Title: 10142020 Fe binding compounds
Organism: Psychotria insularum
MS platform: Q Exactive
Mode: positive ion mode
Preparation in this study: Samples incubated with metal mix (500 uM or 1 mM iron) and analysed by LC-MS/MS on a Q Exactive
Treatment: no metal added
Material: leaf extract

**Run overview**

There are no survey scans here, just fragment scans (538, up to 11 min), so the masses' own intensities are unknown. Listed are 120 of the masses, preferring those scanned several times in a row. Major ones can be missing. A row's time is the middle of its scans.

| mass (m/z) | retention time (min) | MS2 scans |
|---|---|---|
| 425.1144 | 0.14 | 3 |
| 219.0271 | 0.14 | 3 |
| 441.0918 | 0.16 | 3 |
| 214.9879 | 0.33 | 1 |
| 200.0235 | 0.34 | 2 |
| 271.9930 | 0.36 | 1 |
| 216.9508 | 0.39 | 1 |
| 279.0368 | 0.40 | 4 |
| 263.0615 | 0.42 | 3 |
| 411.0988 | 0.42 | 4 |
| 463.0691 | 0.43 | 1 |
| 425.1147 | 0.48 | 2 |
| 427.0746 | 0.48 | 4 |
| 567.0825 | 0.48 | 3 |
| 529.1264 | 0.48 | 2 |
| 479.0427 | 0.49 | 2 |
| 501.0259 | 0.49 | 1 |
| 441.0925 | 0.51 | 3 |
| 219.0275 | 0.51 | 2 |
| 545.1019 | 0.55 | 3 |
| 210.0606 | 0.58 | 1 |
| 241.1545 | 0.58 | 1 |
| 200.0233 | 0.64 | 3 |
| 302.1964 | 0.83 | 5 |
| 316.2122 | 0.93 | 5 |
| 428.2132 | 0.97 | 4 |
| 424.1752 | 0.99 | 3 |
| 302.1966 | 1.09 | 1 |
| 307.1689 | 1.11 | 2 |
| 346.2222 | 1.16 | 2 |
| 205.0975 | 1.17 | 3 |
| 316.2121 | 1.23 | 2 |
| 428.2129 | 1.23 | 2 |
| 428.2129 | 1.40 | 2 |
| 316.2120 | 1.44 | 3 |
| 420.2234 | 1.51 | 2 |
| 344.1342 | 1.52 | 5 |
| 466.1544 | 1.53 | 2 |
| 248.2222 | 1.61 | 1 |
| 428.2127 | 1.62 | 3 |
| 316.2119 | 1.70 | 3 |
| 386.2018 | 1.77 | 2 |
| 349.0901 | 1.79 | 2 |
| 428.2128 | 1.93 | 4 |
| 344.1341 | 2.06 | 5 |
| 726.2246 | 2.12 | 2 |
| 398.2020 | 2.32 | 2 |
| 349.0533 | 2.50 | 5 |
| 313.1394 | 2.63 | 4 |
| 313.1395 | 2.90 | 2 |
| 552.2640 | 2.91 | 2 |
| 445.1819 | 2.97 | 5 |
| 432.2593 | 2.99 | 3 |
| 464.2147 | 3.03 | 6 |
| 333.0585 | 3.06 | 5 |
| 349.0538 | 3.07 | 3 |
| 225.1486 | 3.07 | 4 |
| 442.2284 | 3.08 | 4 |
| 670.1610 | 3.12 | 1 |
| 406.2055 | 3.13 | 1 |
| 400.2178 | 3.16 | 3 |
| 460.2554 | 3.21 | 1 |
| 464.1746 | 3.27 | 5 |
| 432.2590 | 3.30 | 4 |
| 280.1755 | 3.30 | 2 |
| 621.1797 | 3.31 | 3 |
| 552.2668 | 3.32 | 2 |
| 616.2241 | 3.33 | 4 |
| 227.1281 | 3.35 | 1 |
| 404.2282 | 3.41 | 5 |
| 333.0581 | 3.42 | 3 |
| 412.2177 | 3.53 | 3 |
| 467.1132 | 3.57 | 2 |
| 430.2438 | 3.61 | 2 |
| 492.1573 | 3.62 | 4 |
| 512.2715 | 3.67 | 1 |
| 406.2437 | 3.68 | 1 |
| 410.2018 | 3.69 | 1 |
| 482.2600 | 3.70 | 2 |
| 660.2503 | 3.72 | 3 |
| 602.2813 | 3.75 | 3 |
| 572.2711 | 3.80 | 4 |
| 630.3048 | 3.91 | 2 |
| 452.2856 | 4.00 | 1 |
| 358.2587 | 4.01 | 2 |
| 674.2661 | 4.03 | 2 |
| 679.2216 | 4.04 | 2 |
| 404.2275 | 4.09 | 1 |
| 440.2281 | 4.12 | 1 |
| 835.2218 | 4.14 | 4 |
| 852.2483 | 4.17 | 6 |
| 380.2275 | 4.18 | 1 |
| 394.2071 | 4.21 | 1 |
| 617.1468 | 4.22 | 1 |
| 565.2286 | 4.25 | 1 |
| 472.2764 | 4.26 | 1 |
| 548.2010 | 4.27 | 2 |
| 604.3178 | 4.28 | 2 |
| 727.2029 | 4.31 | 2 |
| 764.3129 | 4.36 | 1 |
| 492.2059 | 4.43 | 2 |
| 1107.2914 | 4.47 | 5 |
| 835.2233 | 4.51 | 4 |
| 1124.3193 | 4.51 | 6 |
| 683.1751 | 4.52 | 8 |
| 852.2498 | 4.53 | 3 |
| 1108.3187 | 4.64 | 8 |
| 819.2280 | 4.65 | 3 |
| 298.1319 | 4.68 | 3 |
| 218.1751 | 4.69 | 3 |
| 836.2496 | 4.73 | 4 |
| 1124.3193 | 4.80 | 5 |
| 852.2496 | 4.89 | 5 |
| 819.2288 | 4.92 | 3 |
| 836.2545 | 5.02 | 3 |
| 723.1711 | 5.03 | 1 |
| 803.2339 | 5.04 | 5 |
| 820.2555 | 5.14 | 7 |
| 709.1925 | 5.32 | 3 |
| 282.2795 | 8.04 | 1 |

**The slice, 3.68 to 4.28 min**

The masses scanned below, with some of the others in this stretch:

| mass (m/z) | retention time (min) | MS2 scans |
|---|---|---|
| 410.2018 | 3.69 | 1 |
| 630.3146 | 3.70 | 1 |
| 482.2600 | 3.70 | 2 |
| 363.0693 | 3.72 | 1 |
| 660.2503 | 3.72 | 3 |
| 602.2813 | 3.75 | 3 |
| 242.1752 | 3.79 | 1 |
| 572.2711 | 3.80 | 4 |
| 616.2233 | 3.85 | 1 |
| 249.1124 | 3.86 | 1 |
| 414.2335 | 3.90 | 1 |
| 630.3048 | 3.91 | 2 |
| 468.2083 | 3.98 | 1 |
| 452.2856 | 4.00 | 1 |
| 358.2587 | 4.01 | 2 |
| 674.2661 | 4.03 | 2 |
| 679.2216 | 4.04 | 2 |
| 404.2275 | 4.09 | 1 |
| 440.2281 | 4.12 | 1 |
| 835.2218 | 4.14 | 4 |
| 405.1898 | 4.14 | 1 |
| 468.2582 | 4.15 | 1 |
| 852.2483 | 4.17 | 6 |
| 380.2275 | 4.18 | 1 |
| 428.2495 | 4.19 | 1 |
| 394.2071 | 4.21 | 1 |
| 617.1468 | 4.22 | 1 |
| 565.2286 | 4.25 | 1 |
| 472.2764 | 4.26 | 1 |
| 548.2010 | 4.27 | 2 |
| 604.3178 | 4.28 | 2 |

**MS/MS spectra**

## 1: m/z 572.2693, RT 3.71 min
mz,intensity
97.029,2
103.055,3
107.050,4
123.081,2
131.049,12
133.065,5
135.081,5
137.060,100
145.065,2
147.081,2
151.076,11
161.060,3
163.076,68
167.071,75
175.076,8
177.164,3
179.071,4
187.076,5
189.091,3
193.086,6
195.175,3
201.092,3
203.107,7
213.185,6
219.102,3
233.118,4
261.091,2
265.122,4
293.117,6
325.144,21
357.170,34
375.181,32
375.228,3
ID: Ion C27H42NO12+, likely [M+NH4]+ of C27H38O12; structure open. (p = 0.99). Class: Lignan glycosides.
Fragment ions:
  375.181 C21H27O6+ (loss of C6H15NO6)
  233.118 C14H17O3+
  213.185 C13H25O2+
  203.107 C13H15O2+
  193.086 C11H13O3+
  187.076 C12H11O2+
  179.071 C10H11O3+
  175.076 C11H11O2+
  167.071 C9H11O3+
  163.076 C10H11O2+
  151.076 C9H11O2+
  137.060 C8H9O2+
  135.081 C9H11O+
  133.065 C9H9O+
  131.049 C9H7O+
  107.050 C7H7O+
Structure candidates for C27H38O12 [M+NH4]+, most likely first:
  COc1cc(CC(COC2OC(CO)C(O)C(O)C2O)C(CO)Cc2cc(OC)c(O)c(OC)c2)ccc1O (in silico), p=11%
  COc1cc(CC(CO)C(COC2OC(CO)C(O)C(O)C2O)Cc2cc(OC)c(O)c(OC)c2)ccc1O (in silico), p=6%
  something else, p=83%

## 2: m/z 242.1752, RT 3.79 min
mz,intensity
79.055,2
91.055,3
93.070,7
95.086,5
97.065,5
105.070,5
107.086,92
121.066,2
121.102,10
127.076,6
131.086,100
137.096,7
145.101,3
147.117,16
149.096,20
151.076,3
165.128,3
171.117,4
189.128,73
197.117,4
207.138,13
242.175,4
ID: The ion is C13H24NO3+. (p = 1.00).
Fragment ions:
  242.175 C13H24NO3+ precursor
  207.138 C13H19O2+ (loss of H2O + NH3)
  189.128 C13H17O+ (loss of 2 H2O + NH3)
  171.117 C13H15+
  149.096 C10H13O+
  147.117 C11H15+
  137.096 C9H13O+ (loss of C4H11NO2)
  131.086 C10H11+
  127.076 C7H11O2+ (loss of C6H13NO)
  121.102 C9H13+ (loss of C4H11NO3)
  107.086 C8H11+ (loss of C5H13NO3)
  105.070 C8H9+
  97.065 C6H9O+ (loss of C7H15NO2)
  95.086 C7H11+ (loss of C6H13NO3)
  93.070 C7H9+ (loss of C6H15NO3)

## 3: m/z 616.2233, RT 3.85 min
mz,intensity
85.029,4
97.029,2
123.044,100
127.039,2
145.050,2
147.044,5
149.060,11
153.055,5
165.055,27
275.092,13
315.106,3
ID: Ion C27H38NO15+, likely [M+NH4]+ of C27H34O15; structure open. (p = 0.99). Class: Flavonoids.
Fragment ions:
  275.092 C15H15O5+
  165.055 C9H9O3+
  153.055 C8H9O3+
  149.060 C9H9O2+
  147.044 C9H7O2+
  123.044 C7H7O2+
Structure candidates for C27H34O15 [M+NH4]+, most likely first:
  OCC1OC(Oc2ccc3c(c2)OC(c2ccc(O)c(OC4OC(CO)C(O)C(O)C4O)c2)C(O)C3)C(O)C(O)C1O (in silico), p=9%
  OCC1OC(Oc2ccc3c(c2)OC(c2ccc(OC4OC(CO)C(O)C(O)C4O)c(O)c2)C(O)C3)C(O)C(O)C1O (in silico), p=3%
  something else, p=88%

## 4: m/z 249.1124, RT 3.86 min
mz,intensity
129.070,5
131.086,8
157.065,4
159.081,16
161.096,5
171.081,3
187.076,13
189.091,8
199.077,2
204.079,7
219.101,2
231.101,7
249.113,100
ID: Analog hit: 1-[3-hydroxy-2-(2-hydroxypropan-2-yl)-2,3-dihydro-1-benzofuran-5-yl]ethanone | CC(=O)c1ccc2c(c1)C(O)C(C(C)(C)O)O2 | [M+H-H2O]+ | delta +30.0106 | +CH2O. 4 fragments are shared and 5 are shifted. That gives C14H17O4+. The link is tentative.
Fragment ions:
  249.113 C14H17O4+ precursor
  231.101 C14H15O3+ (loss of H2O)
  219.101 C13H15O3+ (loss of CH2O)
  204.079 C12H12O3+•
  199.077 C13H11O2+
  189.091 C12H13O2+ (loss of C2H4O2)
  187.076 C12H11O2+ (loss of C2H6O2)
  171.081 C12H11O+ (loss of C2H6O3)
  161.096 C11H13O+ (loss of C3H4O3)
  159.081 C11H11O+ (loss of C3H6O3)
  157.065 C11H9O+ (loss of C3H8O3)
  131.086 C10H11+ (loss of C4H6O4)
  129.070 C10H9+ (loss of C4H8O4)

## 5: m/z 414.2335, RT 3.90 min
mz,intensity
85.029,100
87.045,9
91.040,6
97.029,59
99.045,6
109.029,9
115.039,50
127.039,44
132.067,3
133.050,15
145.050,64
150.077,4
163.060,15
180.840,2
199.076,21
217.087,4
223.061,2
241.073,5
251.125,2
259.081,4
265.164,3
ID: Ion C17H36NO10+, likely [M+NH4]+ of C17H32O10; structure open. (p = 0.99). Class: Fatty Acyls.
Fragment ions:
  199.076 C13H11O2+
  163.060 C6H11O5+
  150.077 C5H12NO4+
  145.050 C6H9O4+
  133.050 C5H9O4+
  127.039 C6H7O3+
  115.039 C5H7O3+
  109.029 C6H5O2+
  99.045 C5H7O2+
  97.029 C5H5O2+
  91.040 C3H7O3+
  87.045 C4H7O2+
  85.029 C4H5O2+
Structure candidates for C17H32O10 [M+NH4]+, most likely first:
  hexyl 6-O-pentopyranosylhexopyranoside, CCCCCCOC1OC(COC2OCC(O)C(O)C2O)C(O)C(O)C1O, p=42%
  1-Hexanol arabinosylglucoside, CCCCCCOC1OC(COC2OC(CO)C(O)C2O)C(O)C(O)C1O, p=9%
  something else, p=49%

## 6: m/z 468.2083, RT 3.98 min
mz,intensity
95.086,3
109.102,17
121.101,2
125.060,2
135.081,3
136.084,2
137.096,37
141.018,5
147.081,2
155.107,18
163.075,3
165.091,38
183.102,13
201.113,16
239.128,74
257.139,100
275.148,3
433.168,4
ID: Ion C19H34NO12+, likely [M+NH4]+ of C19H30O12; structure open. (p = 0.99). Class: Fatty Acyls.
Fragment ions:
  257.139 C13H21O5+
  239.128 C13H19O4+
  201.113 C10H17O4+
  183.102 C10H15O3+
  165.091 C10H13O2+
  155.107 C9H15O2+
  141.018 C6H5O4+
  137.096 C9H13O+
  109.102 C8H13+

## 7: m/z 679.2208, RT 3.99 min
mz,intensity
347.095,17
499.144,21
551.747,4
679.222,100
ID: The ion is C30H40NaO16+. (p = 0.97).
Fragment ions:
  679.222 C30H40NaO16+ precursor
  347.095 C12H20NaO10+

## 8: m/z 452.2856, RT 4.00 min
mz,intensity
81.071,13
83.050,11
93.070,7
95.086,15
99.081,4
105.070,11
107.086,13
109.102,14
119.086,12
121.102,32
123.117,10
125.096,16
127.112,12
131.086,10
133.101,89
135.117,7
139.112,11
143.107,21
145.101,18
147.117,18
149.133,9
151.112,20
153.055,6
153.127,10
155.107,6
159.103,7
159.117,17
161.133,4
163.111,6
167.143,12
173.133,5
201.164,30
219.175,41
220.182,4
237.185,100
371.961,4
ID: Ion C21H42NO9+, likely [M+NH4]+ of C21H38O9; structure open. (p = 0.99).
Fragment ions:
  237.185 C15H25O2+
  219.175 C15H23O+
  201.164 C15H21+
  173.133 C13H17+
  167.143 C11H19O+
  161.133 C12H17+
  159.117 C12H15+
  159.103 C8H15O3+
  155.107 C9H15O2+
  153.127 C10H17O+
  153.055 C8H9O3+
  151.112 C10H15O+
  149.133 C11H17+
  147.117 C11H15+
  145.101 C11H13+
  143.107 C8H15O2+
  139.112 C9H15O+
  135.117 C10H15+
  133.101 C10H13+
  131.086 C10H11+
  127.112 C8H15O+
  125.096 C8H13O+
  123.117 C9H15+
  121.102 C9H13+
  119.086 C9H11+
  109.102 C8H13+
  107.086 C8H11+
  105.070 C8H9+
  99.081 C6H11O+
  95.086 C7H11+
  93.070 C7H9+
  83.050 C5H7O+
  81.071 C6H9+

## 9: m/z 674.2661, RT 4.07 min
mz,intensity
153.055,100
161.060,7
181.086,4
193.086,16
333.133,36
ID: Ion C30H44NO16+, likely [M+NH4]+ of C30H40O16; structure open. (p = 0.98). Class: Flavonoids.
Fragment ions:
  333.133 C18H21O6+
  193.086 C11H13O3+
  181.086 C10H13O3+
  161.060 C10H9O2+
  153.055 C8H9O3+

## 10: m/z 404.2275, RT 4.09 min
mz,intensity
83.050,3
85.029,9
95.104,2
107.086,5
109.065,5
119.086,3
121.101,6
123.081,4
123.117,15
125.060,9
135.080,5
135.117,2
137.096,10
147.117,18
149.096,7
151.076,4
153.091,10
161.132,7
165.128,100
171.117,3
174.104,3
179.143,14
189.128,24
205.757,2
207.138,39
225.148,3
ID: Ion C19H34NO8+, likely [M+NH4]+ of C19H30O8; structure open. (p = 0.98).
Fragment ions:
  207.138 C13H19O2+ (loss of C6H15NO6)
  189.128 C13H17O+
  179.143 C12H19O+
  165.128 C11H17O+
  161.132 C12H17+
  153.091 C9H13O2+
  151.076 C9H11O2+
  149.096 C10H13O+
  147.117 C11H15+
  137.096 C9H13O+
  135.080 C9H11O+
  125.060 C7H9O2+
  123.117 C9H15+
  121.101 C9H13+
  109.065 C7H9O+
  107.086 C8H11+
  85.029 C4H5O2+
Structure candidates for C19H30O8 [M+NH4]+, most likely first:
  CC(=O)CCC1=C(C)C(=O)C(OC2OC(CO)C(O)C(O)C2O)CC1(C)C, p=7%
  CC(=O)C=CC12OC1(C)CC(OC1OC(CO)C(O)C(O)C1O)CC2(C)C, p=3%
  something else, p=90%

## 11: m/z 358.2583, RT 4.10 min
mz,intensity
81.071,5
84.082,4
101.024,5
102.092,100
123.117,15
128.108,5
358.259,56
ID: Tentative composition C19H36NO5+. (p = 0.61).
Fragment ions:
  358.259 C19H36NO5+ precursor
  128.108 C7H14NO+
  123.117 C9H15+
  102.092 C5H12NO+
  101.024 C4H5O3+
  81.071 C6H9+
Structure candidates for C19H35NO5 [M+H]+, most likely first:
  CCCCOC(=O)CCC(=O)OC1CC(C)(C)N(CCO)C(C)(C)C1 (in silico), p=12%
  something else, p=88%

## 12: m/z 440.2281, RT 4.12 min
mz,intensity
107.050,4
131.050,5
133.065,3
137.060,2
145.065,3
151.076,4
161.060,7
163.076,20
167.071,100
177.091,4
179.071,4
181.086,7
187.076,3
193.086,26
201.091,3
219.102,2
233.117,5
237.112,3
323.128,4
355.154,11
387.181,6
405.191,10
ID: [M+NH4]+ of C22H30O8; best candidate, uncertain: 5,5'-Dimethoxysecoisolariciresinol, COc1cc(CC(CO)C(CO)Cc2cc(OC)c(O)c(OC)c2)cc(OC)c1O. (p = 0.54). Class: Dibenzylbutane lignans.
Fragment ions:
  405.191 C22H29O7+ (loss of H2O + NH3)
  387.181 C22H27O6+ (loss of 2 H2O + NH3)
  355.154 C21H23O5+
  323.128 C20H19O4+
  233.117 C14H17O3+
  193.086 C11H13O3+
  181.086 C10H13O3+
  179.071 C10H11O3+
  167.071 C9H11O3+
  163.076 C10H11O2+
  161.060 C10H9O2+
  151.076 C9H11O2+
  131.050 C9H7O+
Structure candidates for C22H30O8 [M+NH4]+, most likely first:
  5,5'-Dimethoxysecoisolariciresinol, COc1cc(CC(CO)C(CO)Cc2cc(OC)c(O)c(OC)c2)cc(OC)c1O, p=54%
  something else, p=46%

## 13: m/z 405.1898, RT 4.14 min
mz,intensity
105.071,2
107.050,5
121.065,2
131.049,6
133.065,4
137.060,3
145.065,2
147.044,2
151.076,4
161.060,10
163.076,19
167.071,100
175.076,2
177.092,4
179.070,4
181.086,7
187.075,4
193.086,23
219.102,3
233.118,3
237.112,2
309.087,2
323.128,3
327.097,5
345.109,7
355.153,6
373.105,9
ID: Elutes with scan 12, and together they fit one molecule, C22H30O8, as [M+NH4]+ there and [M+H-H2O]+ here. So this ion is probably C22H29O7+.
Fragment ions:
  193.086 C11H13O3+
  181.086 C10H13O3+
  177.092 C11H13O2+
  167.071 C9H11O3+
  163.076 C10H11O2+
  161.060 C10H9O2+
  151.076 C9H11O2+
  133.065 C9H9O+
  131.049 C9H7O+
  107.050 C7H7O+

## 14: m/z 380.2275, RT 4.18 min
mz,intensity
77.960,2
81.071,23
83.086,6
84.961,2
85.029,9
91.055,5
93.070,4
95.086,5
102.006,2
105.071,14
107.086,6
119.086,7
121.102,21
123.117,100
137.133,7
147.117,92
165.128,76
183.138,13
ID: Ion C17H34NO8+, likely [M+NH4]+ of C17H30O8; structure open. (p = 0.99). Class: Fatty Acyls.
Fragment ions:
  183.138 C11H19O2+ (loss of C6H15NO6)
  165.128 C11H17O+
  147.117 C11H15+
  137.133 C10H17+
  123.117 C9H15+
  121.102 C9H13+
  119.086 C9H11+
  107.086 C8H11+
  105.071 C8H9+
  95.086 C7H11+
  91.055 C7H7+
  85.029 C4H5O2+
  83.086 C6H11+
  81.071 C6H9+
Structure candidates for C17H30O8 [M+NH4]+, most likely first:
  CC(CCCCCC1CCC(=O)O1)OC1OC(CO)C(O)C(O)C1O (in silico), p=6%
  CCC(CCCC1CC1CC(=O)O)OC1OC(CO)C(O)C(O)C1O, p=4%
  something else, p=90%

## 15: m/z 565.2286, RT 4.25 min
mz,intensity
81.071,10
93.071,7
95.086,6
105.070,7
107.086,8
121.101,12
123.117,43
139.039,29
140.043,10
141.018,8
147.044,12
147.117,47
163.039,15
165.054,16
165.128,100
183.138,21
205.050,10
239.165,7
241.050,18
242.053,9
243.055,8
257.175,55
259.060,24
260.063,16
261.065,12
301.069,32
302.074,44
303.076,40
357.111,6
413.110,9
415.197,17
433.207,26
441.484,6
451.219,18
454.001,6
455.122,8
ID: Tentative composition C20H41N2O14S+. Another ion of the same compound would help confirm this. (p = 0.66).
Fragment ions:
  455.122 C17H27O12S+
  433.207 C15H33N2O12+ (loss of C5H8O2S)
  413.110 C10H25N2O13S+ (loss of C10H16O)
  303.076 C9H19O9S+
  302.074 C8H16NO11+
  261.065 C7H17O8S+
  260.063 C6H14NO10+
  257.175 C14H25O4+
  239.165 C14H23O3+
  205.050 C11H9O4+
  183.138 C11H19O2+
  165.128 C11H17O+
  165.054 C9H9O3+
  163.039 C9H7O3+
  147.117 C11H15+
  147.044 C9H7O2+
  141.018 C6H5O4+
  139.039 C7H7O3+
  123.117 C9H15+
  121.101 C9H13+
  107.086 C8H11+
  105.070 C8H9+
  95.086 C7H11+
  93.071 C7H9+
  81.071 C6H9+

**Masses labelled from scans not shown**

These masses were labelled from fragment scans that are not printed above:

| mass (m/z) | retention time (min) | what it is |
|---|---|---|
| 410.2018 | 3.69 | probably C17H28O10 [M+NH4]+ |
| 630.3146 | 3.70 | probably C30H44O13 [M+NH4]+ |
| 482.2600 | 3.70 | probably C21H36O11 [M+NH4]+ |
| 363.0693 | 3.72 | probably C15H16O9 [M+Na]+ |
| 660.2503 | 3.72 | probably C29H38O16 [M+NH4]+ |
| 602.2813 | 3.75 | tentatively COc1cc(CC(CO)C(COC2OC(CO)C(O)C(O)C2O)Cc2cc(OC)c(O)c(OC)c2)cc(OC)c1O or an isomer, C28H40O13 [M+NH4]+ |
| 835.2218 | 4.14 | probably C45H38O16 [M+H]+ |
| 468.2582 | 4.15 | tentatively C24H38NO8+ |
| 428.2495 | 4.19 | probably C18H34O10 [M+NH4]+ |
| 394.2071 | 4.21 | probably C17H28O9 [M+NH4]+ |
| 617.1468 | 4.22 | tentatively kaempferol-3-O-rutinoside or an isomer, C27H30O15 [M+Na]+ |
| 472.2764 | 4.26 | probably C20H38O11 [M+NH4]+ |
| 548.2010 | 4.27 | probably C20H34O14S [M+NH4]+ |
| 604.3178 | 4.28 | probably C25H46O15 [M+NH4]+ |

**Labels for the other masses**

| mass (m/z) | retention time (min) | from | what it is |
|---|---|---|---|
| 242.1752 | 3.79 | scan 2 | C13H24NO3+ |
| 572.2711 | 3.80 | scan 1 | probably C27H38O12 [M+NH4]+ |
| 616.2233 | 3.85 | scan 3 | probably C27H34O15 [M+NH4]+ |
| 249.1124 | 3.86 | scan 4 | C14H17O4+ |
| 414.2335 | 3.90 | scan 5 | probably C17H32O10 [M+NH4]+ |
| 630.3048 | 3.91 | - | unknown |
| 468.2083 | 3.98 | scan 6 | probably C19H30O12 [M+NH4]+ |
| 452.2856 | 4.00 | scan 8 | probably C21H38O9 [M+NH4]+ |
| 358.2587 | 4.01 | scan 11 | tentatively C19H36NO5+ |
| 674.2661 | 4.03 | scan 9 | probably C30H40O16 [M+NH4]+ |
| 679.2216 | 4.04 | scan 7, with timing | probably [M+Na]+ of the molecule that gives 674.2661 (C30H40O16) |
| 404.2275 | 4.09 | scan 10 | probably C19H30O8 [M+NH4]+ |
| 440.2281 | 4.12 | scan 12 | tentatively 5,5'-Dimethoxysecoisolariciresinol, C22H30O8 [M+NH4]+ |
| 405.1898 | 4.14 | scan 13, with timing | probably [M+H-H2O]+ of the molecule that gives 440.2281 (tentatively 5,5'-Dimethoxysecoisolariciresinol) |
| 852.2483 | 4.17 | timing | probably [M+NH4]+ of the molecule that gives 835.2218 (C45H38O16) |
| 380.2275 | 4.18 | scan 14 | probably C17H30O8 [M+NH4]+ |
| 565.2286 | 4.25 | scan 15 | tentatively C20H41N2O14S+ |

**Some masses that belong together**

- At 4.03 min, 2 masses probably come from one molecule, C30H40O16: 674.2661 [M+NH4]+ and 679.2216 [M+Na]+.
- At 4.12 min, 2 masses probably come from one molecule, tentatively 5,5'-Dimethoxysecoisolariciresinol (C22H30O8): 440.2281 [M+NH4]+ and 405.1898 [M+H-H2O]+.
- At 4.14 min, 2 masses probably come from one molecule, C45H38O16: 835.2218 [M+H]+ and 852.2483 [M+NH4]+.